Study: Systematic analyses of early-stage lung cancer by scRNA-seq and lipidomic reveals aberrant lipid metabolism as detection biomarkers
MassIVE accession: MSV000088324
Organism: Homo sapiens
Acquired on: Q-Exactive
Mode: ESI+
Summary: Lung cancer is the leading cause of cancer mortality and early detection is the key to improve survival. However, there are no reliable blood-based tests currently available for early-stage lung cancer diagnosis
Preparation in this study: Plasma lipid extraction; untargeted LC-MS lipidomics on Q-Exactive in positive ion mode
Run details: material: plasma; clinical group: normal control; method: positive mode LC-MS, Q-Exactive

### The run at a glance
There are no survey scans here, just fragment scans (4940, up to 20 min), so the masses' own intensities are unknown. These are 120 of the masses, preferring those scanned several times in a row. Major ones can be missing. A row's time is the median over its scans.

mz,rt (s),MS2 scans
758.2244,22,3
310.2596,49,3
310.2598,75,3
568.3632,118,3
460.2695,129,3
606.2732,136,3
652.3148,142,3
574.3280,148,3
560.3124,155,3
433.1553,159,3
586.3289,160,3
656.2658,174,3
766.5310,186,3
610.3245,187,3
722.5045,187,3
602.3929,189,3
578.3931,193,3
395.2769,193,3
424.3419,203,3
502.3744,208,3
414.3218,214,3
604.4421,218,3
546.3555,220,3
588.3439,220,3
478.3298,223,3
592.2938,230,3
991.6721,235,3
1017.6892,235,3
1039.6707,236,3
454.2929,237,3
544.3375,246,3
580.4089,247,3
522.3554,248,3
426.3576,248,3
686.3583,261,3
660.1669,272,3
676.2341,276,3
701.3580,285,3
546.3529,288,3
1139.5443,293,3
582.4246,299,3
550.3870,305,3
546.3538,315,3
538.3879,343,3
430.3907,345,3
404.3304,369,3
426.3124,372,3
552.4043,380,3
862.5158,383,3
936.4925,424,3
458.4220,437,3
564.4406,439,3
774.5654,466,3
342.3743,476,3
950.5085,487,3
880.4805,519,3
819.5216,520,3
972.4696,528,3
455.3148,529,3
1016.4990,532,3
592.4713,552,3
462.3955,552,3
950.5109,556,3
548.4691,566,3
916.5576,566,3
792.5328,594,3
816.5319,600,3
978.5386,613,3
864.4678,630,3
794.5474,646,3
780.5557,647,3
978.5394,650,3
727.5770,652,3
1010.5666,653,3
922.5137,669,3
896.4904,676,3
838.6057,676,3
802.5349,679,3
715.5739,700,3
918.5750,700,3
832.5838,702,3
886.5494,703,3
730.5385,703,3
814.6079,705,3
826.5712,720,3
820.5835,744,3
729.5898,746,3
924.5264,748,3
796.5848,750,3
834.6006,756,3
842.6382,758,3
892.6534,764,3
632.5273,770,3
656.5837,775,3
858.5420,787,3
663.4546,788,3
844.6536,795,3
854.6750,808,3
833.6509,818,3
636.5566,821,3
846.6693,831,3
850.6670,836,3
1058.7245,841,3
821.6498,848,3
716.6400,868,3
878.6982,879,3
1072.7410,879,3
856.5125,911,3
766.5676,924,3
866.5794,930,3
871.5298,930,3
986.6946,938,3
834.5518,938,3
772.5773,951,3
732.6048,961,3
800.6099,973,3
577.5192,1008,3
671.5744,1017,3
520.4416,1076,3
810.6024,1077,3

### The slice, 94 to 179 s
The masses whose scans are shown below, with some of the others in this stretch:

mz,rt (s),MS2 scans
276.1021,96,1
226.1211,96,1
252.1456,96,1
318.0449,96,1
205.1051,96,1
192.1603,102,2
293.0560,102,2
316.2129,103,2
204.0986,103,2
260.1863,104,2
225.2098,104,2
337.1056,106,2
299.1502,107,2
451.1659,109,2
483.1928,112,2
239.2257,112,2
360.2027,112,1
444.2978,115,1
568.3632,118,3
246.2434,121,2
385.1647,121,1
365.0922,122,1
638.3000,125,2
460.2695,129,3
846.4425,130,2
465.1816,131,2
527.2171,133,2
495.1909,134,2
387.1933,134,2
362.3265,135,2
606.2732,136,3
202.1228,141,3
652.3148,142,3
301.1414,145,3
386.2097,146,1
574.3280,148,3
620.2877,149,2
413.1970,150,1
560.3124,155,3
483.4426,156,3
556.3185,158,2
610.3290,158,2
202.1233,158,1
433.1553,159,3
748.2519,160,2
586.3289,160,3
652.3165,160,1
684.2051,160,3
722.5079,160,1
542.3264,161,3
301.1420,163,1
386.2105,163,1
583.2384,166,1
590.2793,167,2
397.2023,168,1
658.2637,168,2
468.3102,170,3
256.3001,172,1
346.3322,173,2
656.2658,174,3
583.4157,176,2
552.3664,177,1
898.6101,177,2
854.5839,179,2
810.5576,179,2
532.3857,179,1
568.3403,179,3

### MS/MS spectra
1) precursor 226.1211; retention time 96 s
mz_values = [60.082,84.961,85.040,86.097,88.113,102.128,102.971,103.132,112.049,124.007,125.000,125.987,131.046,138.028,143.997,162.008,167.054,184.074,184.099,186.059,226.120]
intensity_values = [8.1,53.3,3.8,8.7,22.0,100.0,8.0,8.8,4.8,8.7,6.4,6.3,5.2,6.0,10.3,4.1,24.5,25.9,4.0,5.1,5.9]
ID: Best ion formula, uncertain: C13H17NNaO+. Another ion of the same compound would help confirm this.

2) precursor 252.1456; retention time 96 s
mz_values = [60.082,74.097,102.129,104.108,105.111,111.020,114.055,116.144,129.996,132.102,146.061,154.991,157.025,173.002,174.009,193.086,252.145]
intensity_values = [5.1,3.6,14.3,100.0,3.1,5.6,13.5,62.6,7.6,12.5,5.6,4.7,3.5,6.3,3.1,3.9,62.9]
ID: C10H22NO6+; most likely C10H22NO6 as [M]+. No structure assigned. This scan alone may not settle the call.
Assigned peaks:
  252.145 precursor
  132.102 C6H14NO2+
  116.144 C7H18N+
  114.055 C5H8NO2+
  104.108 C5H14NO+
  102.129 C6H16N+
  60.082 C3H10N+
Candidates for C10H22NO6 [M]+, with the chance of each:
  C[N+](C)(C)CCOC(=O)C(O)C(O)C(O)CO (in silico), p=0.14
  none of these, p=0.86

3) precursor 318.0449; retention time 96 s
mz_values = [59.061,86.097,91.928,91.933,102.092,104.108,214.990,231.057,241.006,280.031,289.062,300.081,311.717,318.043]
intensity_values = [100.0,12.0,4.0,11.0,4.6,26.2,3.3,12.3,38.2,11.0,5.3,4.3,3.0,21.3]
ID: Fragments with one fitting formula: 104.108 C5H14NO+, 86.097 C5H12N+, 59.061 C2H7N2+. Formula: undetermined. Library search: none.

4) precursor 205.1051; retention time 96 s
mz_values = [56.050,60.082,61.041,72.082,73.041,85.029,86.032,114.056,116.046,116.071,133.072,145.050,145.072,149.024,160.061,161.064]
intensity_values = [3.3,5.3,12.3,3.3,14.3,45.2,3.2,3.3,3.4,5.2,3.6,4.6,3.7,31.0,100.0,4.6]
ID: C5H13N6O3+; most likely C5H12N6O3 as [M+H]+. No structure assigned. This scan alone may not settle the call.
Assigned peaks:
  73.041 C2H5N2O+
Candidates for C5H12N6O3 [M+H]+, with the chance of each:
  Dimethylene triurea, NC(=O)NCNC(=O)NCNC(N)=O, p=0.18
  NC(=O)NCN(CNC(N)=O)C(N)=O (in silico), p=0.07
  none of these, p=0.75

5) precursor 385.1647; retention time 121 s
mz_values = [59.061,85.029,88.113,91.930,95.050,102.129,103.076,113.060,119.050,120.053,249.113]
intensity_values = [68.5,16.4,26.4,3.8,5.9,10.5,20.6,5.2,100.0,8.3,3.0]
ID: Best ion formula, uncertain: C22H25O6+.
Assigned peaks:
  119.050 C8H7O+
  113.060 C6H9O2+
  103.076 C5H11O2+
  95.050 C6H7O+
  85.029 C4H5O2+
Candidates for C22H24O6 [M+H]+, with the chance of each:
  COC1CC(OC(=O)c2ccc(C)cc2)C(OC(=O)c2ccc(C)cc2)CO1, p=0.08
  COC1CC(OC(=O)c2ccc(C)cc2)C(COC(=O)c2ccc(C)cc2)O1, p=0.08
  none of these, p=0.84

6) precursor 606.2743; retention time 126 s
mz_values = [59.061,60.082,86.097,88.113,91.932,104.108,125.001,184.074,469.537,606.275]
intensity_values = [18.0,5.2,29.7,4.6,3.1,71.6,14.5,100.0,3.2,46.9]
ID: Fragments with one fitting formula: 104.108 C5H14NO+, 86.097 C5H12N+, 60.082 C3H10N+, 59.061 C2H7N2+. Formula: undetermined. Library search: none.

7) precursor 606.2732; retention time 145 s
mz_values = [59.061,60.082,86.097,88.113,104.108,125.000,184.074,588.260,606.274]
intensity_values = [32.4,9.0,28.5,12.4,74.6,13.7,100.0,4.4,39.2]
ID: Fragments with one fitting formula: 104.108 C5H14NO+, 88.113 C5H14N+, 86.097 C5H12N+, 60.082 C3H10N+, 59.061 C2H7N2+. Formula: undetermined. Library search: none.

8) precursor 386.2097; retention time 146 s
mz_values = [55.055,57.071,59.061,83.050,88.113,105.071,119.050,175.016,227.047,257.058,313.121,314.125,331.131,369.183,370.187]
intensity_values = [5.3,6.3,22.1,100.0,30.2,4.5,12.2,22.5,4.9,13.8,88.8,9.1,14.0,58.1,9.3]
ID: Best ion formula, uncertain: C19H33NO5P+.
Assigned peaks:
  369.183 C19H30O5P+
  313.121 C15H22O5P+
  257.058 C11H14O5P+
  227.047 C10H12O4P+
  175.016 C6H8O4P+
  119.050 C8H7O+
  105.071 C8H9+
  83.050 C5H7O+
  57.071 C4H9+
  55.055 C4H7+

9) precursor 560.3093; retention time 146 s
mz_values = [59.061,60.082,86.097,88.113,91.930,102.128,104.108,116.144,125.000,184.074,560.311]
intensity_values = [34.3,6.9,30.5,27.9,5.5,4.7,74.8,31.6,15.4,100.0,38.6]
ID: A weak lead: LPC 18:1, C26H52NO7P, [M+K]+.
Assigned peaks:
  560.311 precursor
  116.144 C7H18N+
  104.108 C5H14NO+
  102.128 C6H16N+
  88.113 C5H14N+
  86.097 C5H12N+
  60.082 C3H10N+

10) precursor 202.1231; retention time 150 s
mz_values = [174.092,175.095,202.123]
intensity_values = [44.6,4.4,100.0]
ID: Tentatively 6-ethoxy-2,4-dimethylquinoline, CCOc1ccc2nc(C)cc(C)c2c1 (C13H15NO, [M+H]+).
Assigned peaks:
  202.123 precursor
  174.092 C11H12NO+
Candidates for C13H15NO [M+H]+, with the chance of each:
  6-ethoxy-2,4-dimethylquinoline, CCOc1ccc2nc(C)cc(C)c2c1, p=0.66
  none of these, p=0.34

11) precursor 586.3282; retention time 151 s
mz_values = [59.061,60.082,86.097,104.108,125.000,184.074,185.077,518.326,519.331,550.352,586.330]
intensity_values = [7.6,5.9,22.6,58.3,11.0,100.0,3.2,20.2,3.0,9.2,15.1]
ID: Fragments with one fitting formula: 104.108 C5H14NO+, 86.097 C5H12N+, 60.082 C3H10N+, 59.061 C2H7N2+. Formula: undetermined. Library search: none.

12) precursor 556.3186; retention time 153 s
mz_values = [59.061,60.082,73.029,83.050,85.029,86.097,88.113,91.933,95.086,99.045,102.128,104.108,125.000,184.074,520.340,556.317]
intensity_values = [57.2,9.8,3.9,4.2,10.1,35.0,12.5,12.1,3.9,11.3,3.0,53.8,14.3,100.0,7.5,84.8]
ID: Best ion formula, uncertain: C26H52ClNO7P+. Another ion of the same compound would help confirm this.
Assigned peaks:
  556.317 precursor
  520.340 C26H51NO7P+
  104.108 C5H14NO+
  99.045 C5H7O2+
  88.113 C5H14N+
  86.097 C5H12N+
  85.029 C4H5O2+
  83.050 C5H7O+
  60.082 C3H10N+

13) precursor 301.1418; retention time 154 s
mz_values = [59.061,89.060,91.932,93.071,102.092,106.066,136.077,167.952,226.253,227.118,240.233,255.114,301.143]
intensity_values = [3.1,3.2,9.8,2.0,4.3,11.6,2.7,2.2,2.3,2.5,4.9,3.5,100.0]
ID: Fragments with one fitting formula: 106.066 C7H8N+, 93.071 C7H9+, 89.060 C4H9O2+, 59.061 C2H7N2+. Formula: undetermined. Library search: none.

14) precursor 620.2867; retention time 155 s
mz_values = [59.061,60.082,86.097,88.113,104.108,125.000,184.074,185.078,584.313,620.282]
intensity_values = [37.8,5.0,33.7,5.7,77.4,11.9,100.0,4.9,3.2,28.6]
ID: Fragments with one fitting formula: 104.108 C5H14NO+, 88.113 C5H14N+, 86.097 C5H12N+, 60.082 C3H10N+, 59.061 C2H7N2+. Formula: undetermined. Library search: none.

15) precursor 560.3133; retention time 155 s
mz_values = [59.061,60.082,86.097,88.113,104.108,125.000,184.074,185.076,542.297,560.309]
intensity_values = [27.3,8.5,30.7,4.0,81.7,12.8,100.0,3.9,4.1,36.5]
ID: Fragments with one fitting formula: 104.108 C5H14NO+, 86.097 C5H12N+, 60.082 C3H10N+, 59.061 C2H7N2+. Formula: undetermined. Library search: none.

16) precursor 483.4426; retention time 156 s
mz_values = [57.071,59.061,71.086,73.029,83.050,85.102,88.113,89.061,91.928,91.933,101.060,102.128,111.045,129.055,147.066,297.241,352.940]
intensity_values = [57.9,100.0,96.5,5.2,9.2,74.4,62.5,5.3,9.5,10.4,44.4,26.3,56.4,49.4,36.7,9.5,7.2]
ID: C30H59O4+; most likely C30H58O4 as [M+H]+. No structure assigned. Class: Fatty Acyls. This scan alone may not settle the call.
Assigned peaks:
  147.066 C6H11O4+
  129.055 C6H9O3+
  111.045 C6H7O2+
  101.060 C5H9O2+
  85.102 C6H13+
  83.050 C5H7O+
  73.029 C3H5O2+
  71.086 C5H11+
  57.071 C4H9+
Candidates for C30H58O4 [M+H]+, with the chance of each:
  bis(10-methylundecyl) hexanedioate, CC(C)CCCCCCCCCOC(=O)CCCCC(=O)OCCCCCCCCCC(C)C, p=0.15
  didodecyl hexanedioate, CCCCCCCCCCCCOC(=O)CCCCC(=O)OCCCCCCCCCCCC, p=0.14
  bis(2-ethyldecyl) hexanedioate, CCCCCCCCC(CC)COC(=O)CCCCC(=O)OCC(CC)CCCCCCCC, p=0.04
  bis(2-butyloctyl) hexanedioate, CCCCCCC(CCCC)COC(=O)CCCCC(=O)OCC(CCCC)CCCCCC, p=0.04
  none of these, p=0.63

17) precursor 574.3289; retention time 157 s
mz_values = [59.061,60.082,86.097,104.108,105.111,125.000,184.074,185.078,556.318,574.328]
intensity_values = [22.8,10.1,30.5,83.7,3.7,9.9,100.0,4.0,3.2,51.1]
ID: Best ion formula, uncertain: C26H54ClNO8P+. This scan alone may not settle the call.
Assigned peaks:
  574.328 precursor
  104.108 C5H14NO+
  86.097 C5H12N+
  60.082 C3H10N+
Candidates for C26H54ClNO8P [M]+, with the chance of each:
  CCCCCCCCC(O)C(Cl)CCCCCCCC(=O)OC(CO)CO[P+]([O-])(O)OCC[N+](C)(C)C, p=0.12
  none of these, p=0.88

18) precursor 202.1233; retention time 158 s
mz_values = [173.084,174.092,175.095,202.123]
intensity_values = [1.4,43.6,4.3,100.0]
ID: Tentatively 6-ethoxy-2,4-dimethylquinoline, CCOc1ccc2nc(C)cc(C)c2c1 (C13H15NO, [M+H]+).
Assigned peaks:
  202.123 precursor
  174.092 C11H12NO+
Candidates for C13H15NO [M+H]+, with the chance of each:
  6-ethoxy-2,4-dimethylquinoline, CCOc1ccc2nc(C)cc(C)c2c1, p=0.66
  none of these, p=0.34

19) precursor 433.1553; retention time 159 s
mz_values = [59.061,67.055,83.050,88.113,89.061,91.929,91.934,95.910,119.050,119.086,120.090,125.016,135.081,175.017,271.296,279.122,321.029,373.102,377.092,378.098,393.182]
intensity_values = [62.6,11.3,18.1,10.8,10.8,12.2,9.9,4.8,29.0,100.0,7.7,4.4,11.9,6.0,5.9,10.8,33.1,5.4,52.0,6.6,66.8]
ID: Losses from the precursor: C4H8 to 377.092. Fragments with one fitting formula: 89.061 C4H9O2+, 88.113 C5H14N+, 67.055 C5H7+, 59.061 C2H7N2+. Formula: undetermined. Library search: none.

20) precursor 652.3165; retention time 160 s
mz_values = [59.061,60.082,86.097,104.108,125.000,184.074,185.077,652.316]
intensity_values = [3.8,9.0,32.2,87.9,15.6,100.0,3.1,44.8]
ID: Fragments with one fitting formula: 104.108 C5H14NO+, 86.097 C5H12N+, 60.082 C3H10N+. Formula: undetermined. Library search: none.

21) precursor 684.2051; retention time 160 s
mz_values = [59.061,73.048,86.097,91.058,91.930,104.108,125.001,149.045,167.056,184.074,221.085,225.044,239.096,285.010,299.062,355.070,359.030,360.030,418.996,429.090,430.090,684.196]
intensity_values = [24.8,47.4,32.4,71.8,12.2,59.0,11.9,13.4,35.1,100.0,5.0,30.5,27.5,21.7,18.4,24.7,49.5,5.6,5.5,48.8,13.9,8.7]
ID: Reads as siloxane background ion.

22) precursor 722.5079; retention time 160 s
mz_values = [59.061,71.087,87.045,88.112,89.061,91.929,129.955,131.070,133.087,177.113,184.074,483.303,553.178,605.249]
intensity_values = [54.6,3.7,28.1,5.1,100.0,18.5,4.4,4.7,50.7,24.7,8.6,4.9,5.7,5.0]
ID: C37H72NO12+; most likely C37H68O12 as [M+NH4]+. No structure assigned. This scan alone may not settle the call.
Assigned peaks:
  177.113 C8H17O4+
  133.087 C6H13O3+
  131.070 C6H11O3+
  89.061 C4H9O2+
  87.045 C4H7O2+
Candidates for C37H68O12 [M+NH4]+, with the chance of each:
  CCCCCCCCCc1ccc(OCCOCCOCCOCCOCCOCCOCCOCCOCCOCCOCCO)cc1, p=0.36
  none of these, p=0.64

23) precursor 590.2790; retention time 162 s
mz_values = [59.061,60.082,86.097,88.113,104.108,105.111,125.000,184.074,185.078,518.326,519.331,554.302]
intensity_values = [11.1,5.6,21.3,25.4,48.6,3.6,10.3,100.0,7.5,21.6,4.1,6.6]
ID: Tentative formulas, best first: C32H45KN3O3S+ 0.53. Top candidate: [M+K]+ of C32H45N3O3S. Assuming C32H45KN3O3S+: assigned ions: 104.108 C5H14NO+, 88.113 C5H14N+, 86.097 C5H12N+, 60.082 C3H10N+, 59.061 C2H7N2+. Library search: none.

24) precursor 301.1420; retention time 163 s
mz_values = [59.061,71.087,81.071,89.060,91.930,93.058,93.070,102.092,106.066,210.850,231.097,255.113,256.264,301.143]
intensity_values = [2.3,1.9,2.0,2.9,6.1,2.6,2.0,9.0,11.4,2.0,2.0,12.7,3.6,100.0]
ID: Fragments with one fitting formula: 106.066 C7H8N+, 93.070 C7H9+, 89.060 C4H9O2+, 81.071 C6H9+, 71.087 C5H11+, 59.061 C2H7N2+. Formula: undetermined. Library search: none.

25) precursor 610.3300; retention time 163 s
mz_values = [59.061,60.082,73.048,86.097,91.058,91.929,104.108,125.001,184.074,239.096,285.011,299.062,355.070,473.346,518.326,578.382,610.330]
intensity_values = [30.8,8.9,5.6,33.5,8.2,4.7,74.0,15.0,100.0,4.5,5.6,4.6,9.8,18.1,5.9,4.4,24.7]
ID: Best ion formula, uncertain: C28H53NO11P+. This spectrum alone may not be enough to confirm it.
Assigned peaks:
  518.326 C26H49NO7P+
  125.001 C2H6O4P+
  104.108 C5H14NO+
  86.097 C5H12N+
  60.082 C3H10N+

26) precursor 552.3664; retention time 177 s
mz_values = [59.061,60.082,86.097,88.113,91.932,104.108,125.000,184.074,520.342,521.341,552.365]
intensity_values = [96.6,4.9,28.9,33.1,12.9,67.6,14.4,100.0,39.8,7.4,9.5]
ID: Ion formula C27H55NO8P+; adduct and structure open.
Assigned peaks:
  552.365 precursor
  520.342 C26H51NO7P+
  125.000 C2H6O4P+
  104.108 C5H14NO+
  88.113 C5H14N+
  86.097 C5H12N+
  60.082 C3H10N+

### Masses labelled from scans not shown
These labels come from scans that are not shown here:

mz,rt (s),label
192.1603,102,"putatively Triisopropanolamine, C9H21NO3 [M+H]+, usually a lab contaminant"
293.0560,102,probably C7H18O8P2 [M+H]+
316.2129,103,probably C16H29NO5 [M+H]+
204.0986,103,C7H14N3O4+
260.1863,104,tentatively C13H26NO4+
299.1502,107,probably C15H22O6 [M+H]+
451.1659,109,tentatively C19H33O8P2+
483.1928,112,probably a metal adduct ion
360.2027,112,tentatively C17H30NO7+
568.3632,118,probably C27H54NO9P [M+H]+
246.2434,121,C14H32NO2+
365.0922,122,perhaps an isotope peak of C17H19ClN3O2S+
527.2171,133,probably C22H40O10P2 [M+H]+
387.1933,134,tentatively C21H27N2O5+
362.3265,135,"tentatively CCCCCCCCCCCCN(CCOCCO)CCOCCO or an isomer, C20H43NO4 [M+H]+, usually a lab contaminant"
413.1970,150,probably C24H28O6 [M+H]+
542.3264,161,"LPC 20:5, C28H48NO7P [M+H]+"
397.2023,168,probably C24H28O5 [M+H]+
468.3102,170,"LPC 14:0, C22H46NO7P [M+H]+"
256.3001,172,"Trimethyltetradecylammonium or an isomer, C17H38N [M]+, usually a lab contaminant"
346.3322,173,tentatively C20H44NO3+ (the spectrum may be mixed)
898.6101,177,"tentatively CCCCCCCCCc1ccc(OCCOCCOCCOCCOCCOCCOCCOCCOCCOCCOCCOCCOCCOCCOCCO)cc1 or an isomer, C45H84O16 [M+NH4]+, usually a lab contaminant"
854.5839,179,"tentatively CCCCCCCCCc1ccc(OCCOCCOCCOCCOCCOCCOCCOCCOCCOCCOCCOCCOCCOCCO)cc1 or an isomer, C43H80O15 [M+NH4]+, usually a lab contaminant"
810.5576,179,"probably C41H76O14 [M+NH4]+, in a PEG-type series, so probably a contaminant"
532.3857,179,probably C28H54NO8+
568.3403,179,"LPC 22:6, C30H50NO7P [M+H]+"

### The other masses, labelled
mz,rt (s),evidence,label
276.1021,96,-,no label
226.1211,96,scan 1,tentatively C13H17NNaO+
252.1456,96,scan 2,probably C10H22NO6 [M]+
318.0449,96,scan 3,no label
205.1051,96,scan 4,probably C5H12N6O3 [M+H]+
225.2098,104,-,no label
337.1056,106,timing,probably [M+K]+ of the molecule that gives 299.1502 (C15H22O6)
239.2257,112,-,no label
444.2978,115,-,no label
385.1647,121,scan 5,tentatively C22H25O6+
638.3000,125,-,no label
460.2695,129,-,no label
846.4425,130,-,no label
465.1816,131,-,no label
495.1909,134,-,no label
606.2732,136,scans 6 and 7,no label
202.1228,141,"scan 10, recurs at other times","tentatively 6-ethoxy-2,4-dimethylquinoline, C13H15NO [M+H]+ (perhaps background, or a peak's tail)"
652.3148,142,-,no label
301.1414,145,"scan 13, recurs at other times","no label (perhaps background, or a peak's tail)"
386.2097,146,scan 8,tentatively C19H33NO5P+
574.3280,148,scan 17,tentatively C26H54ClNO8P+
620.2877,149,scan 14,no label
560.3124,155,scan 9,"tentatively LPC 18:1, C26H52NO7P [M+K]+"
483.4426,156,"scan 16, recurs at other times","probably C30H58O4 [M+H]+ (perhaps background, or a peak's tail)"
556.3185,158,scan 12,tentatively C26H52ClNO7P+
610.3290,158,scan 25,tentatively C28H53NO11P+
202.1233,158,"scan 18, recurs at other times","tentatively 6-ethoxy-2,4-dimethylquinoline, C13H15NO [M+H]+ (perhaps background, or a peak's tail)"
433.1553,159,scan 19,no label
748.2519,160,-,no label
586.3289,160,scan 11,no label
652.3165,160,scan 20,no label
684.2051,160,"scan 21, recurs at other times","probably a siloxane background ion (perhaps background, or a peak's tail)"
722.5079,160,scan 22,probably C37H68O12 [M+NH4]+
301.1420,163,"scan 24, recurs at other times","no label (perhaps background, or a peak's tail)"
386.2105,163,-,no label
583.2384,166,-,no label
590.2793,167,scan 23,no label
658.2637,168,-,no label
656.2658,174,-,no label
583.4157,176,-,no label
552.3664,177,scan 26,C27H55NO8P+

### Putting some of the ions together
- At 107 s, 2 masses probably come from one molecule, C15H22O6: 299.1502 [M+H]+ and 337.1056 [M+K]+.